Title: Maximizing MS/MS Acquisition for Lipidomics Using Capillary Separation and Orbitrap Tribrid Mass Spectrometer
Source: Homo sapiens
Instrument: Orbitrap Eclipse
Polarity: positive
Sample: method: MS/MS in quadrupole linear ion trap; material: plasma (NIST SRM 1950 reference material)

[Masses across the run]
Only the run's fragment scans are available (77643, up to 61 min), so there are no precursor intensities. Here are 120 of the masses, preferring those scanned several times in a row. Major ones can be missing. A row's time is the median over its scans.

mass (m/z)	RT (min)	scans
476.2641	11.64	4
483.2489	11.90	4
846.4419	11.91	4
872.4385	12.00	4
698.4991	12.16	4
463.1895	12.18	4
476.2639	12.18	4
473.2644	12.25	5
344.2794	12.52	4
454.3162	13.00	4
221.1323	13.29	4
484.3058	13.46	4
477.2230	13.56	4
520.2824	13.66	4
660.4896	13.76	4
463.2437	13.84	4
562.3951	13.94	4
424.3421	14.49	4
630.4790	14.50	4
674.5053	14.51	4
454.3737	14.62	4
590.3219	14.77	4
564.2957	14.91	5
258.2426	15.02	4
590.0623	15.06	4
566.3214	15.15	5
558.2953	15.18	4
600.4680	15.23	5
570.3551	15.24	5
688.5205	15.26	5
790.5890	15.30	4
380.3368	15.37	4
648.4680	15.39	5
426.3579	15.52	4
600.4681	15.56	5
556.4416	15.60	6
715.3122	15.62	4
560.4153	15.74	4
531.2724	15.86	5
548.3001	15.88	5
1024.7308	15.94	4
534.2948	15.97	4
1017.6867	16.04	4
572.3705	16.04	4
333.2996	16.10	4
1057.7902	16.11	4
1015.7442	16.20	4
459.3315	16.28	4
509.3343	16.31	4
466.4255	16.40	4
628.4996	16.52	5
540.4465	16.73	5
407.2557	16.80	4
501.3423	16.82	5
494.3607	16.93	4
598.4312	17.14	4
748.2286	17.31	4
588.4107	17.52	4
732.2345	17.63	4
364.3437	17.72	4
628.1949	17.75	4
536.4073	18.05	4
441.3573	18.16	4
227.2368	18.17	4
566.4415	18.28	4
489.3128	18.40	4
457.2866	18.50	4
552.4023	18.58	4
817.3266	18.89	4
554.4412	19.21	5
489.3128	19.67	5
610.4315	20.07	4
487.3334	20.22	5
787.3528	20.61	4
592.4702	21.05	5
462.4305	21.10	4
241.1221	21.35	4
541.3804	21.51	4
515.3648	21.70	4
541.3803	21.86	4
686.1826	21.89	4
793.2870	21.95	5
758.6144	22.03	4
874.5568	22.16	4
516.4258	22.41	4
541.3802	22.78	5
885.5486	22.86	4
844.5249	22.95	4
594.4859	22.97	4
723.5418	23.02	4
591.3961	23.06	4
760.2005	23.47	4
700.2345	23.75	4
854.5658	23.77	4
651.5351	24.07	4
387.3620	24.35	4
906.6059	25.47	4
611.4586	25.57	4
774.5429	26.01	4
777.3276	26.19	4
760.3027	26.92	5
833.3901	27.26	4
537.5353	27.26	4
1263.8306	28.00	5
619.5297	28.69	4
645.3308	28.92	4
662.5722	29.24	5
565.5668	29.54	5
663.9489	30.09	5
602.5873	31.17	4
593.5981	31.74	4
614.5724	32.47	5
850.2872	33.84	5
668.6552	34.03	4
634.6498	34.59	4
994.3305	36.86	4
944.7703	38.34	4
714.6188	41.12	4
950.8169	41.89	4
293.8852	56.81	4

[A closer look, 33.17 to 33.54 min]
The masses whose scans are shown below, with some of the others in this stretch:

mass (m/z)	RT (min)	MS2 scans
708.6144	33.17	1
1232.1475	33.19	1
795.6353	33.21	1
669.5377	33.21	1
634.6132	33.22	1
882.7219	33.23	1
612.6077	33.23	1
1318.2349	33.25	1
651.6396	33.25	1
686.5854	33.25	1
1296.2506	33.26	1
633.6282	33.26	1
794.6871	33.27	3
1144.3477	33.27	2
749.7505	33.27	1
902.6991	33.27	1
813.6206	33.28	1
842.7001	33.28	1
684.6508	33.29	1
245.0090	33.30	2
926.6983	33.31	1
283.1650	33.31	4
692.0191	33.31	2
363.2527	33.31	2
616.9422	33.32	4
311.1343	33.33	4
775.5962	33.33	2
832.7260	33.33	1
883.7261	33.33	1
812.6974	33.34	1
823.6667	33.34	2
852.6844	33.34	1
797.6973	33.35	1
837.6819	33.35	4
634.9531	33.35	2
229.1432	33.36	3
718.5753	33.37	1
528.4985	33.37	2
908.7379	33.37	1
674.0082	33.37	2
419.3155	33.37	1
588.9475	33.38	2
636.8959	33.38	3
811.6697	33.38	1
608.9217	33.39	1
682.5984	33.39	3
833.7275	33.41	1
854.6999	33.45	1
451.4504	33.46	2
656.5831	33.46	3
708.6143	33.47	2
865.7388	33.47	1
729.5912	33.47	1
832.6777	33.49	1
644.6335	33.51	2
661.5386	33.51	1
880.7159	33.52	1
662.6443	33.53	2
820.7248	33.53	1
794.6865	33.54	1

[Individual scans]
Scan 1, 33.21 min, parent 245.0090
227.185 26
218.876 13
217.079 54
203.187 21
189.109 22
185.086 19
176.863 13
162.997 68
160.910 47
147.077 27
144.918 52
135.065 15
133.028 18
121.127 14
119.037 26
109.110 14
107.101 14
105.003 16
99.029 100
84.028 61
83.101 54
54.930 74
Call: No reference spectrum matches. No formula scored well.

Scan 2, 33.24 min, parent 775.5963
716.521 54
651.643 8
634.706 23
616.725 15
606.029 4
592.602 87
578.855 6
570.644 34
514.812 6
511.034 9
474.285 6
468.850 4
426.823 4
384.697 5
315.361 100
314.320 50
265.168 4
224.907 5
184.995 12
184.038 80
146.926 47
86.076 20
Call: Ion formula probably C42H84N2O8P+.

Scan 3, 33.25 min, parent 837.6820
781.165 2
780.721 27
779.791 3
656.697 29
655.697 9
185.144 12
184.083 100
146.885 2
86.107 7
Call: Likely the lipid SM 42:1;O2 (C47H95N2O6P, [M+Na]+). A better scan would help confirm this.
Peak assignments: 184.083 C8H12N2O3+•

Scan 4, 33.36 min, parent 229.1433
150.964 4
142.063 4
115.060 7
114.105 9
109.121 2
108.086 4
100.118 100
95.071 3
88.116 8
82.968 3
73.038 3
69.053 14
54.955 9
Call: Ion formula probably C12H21O4+. This ion alone may not settle the call. Some main peaks are unassigned, so the spectrum may be mixed.

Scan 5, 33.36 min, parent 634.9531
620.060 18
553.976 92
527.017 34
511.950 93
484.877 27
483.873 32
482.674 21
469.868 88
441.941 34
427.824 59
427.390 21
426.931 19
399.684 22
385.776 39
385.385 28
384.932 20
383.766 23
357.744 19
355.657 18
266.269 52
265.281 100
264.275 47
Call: Reads as inorganic or metal-containing ion.

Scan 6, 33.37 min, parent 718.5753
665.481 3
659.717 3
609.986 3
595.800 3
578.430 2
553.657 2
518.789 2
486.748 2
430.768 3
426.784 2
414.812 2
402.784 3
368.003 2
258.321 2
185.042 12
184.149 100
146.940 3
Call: Ion formula probably C40H81NO7P+. A better scan would help confirm this. Some main peaks are unassigned, so the spectrum may be mixed.

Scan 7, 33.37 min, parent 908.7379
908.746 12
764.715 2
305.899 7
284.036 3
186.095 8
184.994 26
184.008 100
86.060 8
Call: Ion formula probably C54H101NO7P+. The selected precursor is its M+2 isotope peak.

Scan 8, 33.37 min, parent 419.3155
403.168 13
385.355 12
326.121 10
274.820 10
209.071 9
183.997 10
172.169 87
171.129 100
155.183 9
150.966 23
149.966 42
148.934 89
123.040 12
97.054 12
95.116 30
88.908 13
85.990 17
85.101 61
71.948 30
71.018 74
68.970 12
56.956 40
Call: Ion formula probably C26H43O4+. Some main peaks are unassigned, so the spectrum may be mixed.

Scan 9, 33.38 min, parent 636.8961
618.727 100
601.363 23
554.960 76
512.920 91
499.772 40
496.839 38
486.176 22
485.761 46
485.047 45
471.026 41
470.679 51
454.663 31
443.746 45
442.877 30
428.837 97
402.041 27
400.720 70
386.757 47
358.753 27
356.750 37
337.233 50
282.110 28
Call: Reads as inorganic or metal-containing ion.

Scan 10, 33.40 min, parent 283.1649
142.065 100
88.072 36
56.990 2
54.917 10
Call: Ion formula probably C14H23N2O4+. A better scan would help confirm this.
Peak assignments: 142.065 C10H8N+
Possible structures for C7H11NO2 [2M+H]+ (probability): 1-morpholin-4-ylprop-2-en-1-one, C=CC(=O)N1CCOCC1: 24%; other: 76%

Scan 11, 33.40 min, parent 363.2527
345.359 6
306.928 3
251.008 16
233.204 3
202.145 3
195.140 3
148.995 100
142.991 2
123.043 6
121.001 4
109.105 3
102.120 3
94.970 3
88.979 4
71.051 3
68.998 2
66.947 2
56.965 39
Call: Ion formula probably C22H35O4+. Some main peaks are unassigned, so the spectrum may be mixed.

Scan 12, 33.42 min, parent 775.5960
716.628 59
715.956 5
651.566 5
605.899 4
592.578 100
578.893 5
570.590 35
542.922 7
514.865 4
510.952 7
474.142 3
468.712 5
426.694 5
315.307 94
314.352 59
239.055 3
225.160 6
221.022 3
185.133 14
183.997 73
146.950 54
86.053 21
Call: Likely the lipid PC 34:2 (C42H80NO8P, [M+NH4]+).

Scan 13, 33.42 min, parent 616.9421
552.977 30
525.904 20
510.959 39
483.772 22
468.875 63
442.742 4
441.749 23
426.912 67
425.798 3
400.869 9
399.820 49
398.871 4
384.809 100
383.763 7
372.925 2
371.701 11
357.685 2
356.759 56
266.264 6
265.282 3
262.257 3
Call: Reads as inorganic or metal-containing ion.

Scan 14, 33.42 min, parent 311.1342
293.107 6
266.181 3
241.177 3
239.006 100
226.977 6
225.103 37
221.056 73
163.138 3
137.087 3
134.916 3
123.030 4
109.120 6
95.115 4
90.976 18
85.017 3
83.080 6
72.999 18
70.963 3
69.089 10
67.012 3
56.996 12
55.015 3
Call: Reads as siloxane background ion. A better scan would help confirm this.

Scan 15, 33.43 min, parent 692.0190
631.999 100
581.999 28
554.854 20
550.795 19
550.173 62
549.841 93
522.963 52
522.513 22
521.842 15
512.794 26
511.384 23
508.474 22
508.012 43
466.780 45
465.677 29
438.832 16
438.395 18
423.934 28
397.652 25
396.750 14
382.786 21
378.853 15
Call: Reads as inorganic or metal-containing ion.

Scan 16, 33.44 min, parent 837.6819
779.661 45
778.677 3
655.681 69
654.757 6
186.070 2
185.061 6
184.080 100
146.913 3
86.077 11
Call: The ion is C47H95N2NaO6P+. A better scan would help confirm this.
Peak assignments: 779.661 C46H93NaO5P+ (loss of CH2N2O); 655.681 C43H88N2Na+

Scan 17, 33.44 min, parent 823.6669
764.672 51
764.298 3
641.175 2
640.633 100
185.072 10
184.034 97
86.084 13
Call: Ion formula probably C46H93N2NaO6P+. A better scan would help confirm this.

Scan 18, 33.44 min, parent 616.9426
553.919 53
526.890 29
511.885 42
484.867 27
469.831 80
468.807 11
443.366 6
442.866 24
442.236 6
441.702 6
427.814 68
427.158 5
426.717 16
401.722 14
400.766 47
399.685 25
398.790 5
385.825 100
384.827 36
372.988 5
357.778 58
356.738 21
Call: Reads as inorganic or metal-containing ion.

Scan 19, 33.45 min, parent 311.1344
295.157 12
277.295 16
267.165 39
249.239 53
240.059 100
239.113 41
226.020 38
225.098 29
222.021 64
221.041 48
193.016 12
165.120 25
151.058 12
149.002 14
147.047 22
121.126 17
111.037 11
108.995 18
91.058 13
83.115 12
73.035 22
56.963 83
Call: Reads as siloxane background ion. A better scan would help confirm this.

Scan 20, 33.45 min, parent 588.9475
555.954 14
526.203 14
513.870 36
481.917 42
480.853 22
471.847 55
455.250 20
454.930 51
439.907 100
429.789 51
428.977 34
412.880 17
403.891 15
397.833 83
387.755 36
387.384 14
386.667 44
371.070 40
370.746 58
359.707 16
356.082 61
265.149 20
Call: Reads as inorganic or metal-containing ion.

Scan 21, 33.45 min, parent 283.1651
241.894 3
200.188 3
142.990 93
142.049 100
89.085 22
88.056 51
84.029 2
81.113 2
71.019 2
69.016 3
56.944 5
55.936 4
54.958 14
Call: Ion formula probably C14H23N2O4+. Some main peaks are unassigned, so the spectrum may be mixed.

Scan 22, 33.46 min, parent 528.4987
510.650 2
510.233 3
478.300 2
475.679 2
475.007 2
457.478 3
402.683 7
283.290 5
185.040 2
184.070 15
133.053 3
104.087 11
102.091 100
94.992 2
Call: Ion formula probably C32H66NO4+.
Peak assignments: 102.091 C5H12NO+

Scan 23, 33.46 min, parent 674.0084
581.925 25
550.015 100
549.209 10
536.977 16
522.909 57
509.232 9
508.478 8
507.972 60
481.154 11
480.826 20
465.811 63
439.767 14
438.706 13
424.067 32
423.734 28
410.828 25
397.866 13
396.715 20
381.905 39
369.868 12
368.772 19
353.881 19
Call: Reads as inorganic or metal-containing ion.

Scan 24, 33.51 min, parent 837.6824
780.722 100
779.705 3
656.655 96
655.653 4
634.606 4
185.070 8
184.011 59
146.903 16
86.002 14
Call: The ion is C47H95N2NaO6P+. A better scan would help confirm this.

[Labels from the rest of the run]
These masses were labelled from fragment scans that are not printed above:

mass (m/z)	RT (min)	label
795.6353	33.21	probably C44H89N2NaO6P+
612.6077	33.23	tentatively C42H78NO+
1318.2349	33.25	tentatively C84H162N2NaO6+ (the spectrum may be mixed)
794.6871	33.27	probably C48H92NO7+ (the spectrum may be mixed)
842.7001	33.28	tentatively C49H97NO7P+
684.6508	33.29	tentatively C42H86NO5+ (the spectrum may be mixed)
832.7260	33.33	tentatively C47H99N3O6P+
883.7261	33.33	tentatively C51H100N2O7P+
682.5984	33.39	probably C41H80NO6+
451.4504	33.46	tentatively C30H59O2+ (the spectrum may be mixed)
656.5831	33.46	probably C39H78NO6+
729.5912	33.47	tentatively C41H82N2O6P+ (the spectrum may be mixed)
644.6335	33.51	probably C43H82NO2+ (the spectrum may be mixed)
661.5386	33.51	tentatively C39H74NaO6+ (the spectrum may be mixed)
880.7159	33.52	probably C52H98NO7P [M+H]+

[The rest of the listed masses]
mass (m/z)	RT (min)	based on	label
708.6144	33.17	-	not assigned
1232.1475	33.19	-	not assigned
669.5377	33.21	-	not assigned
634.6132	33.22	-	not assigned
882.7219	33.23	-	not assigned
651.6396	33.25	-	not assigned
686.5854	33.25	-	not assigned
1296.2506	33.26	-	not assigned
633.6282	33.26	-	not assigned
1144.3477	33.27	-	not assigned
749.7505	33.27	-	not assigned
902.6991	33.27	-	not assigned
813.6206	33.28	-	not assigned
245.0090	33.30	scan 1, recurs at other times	not assigned (perhaps background, or a peak's tail)
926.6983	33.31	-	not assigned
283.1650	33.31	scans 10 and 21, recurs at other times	tentatively C14H23N2O4+ (perhaps background, or a peak's tail)
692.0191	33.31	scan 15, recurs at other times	probably an inorganic or metal-containing ion (perhaps background, or a peak's tail)
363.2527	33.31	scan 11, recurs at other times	tentatively C22H35O4+ (the spectrum may be mixed) (perhaps background, or a peak's tail)
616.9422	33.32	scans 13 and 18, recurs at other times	probably an inorganic or metal-containing ion (perhaps background, or a peak's tail)
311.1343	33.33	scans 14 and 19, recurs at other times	probably a siloxane background ion (perhaps background, or a peak's tail)
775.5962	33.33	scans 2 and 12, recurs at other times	likely PC 34:2, C42H80NO8P [M+NH4]+ (perhaps background, or a peak's tail)
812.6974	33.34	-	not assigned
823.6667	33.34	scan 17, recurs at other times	tentatively C46H93N2NaO6P+ (perhaps background, or a peak's tail)
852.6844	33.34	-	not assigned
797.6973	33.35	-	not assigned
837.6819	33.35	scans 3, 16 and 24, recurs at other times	likely SM 42:1;O2, C47H95N2O6P [M+Na]+ (perhaps background, or a peak's tail)
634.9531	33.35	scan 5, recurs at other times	probably an inorganic or metal-containing ion (perhaps background, or a peak's tail)
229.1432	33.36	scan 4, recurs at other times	tentatively C12H21O4+ (the spectrum may be mixed) (perhaps background, or a peak's tail)
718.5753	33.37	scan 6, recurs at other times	tentatively C40H81NO7P+ (the spectrum may be mixed) (perhaps background, or a peak's tail)
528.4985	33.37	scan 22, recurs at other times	tentatively C32H66NO4+ (perhaps background, or a peak's tail)
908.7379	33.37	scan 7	perhaps an isotope peak of C54H101NO7P+
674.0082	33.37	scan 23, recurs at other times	probably an inorganic or metal-containing ion (perhaps background, or a peak's tail)
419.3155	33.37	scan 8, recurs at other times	tentatively C26H43O4+ (the spectrum may be mixed) (perhaps background, or a peak's tail)
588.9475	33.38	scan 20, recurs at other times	probably an inorganic or metal-containing ion (perhaps background, or a peak's tail)
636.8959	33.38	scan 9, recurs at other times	probably an inorganic or metal-containing ion (perhaps background, or a peak's tail)
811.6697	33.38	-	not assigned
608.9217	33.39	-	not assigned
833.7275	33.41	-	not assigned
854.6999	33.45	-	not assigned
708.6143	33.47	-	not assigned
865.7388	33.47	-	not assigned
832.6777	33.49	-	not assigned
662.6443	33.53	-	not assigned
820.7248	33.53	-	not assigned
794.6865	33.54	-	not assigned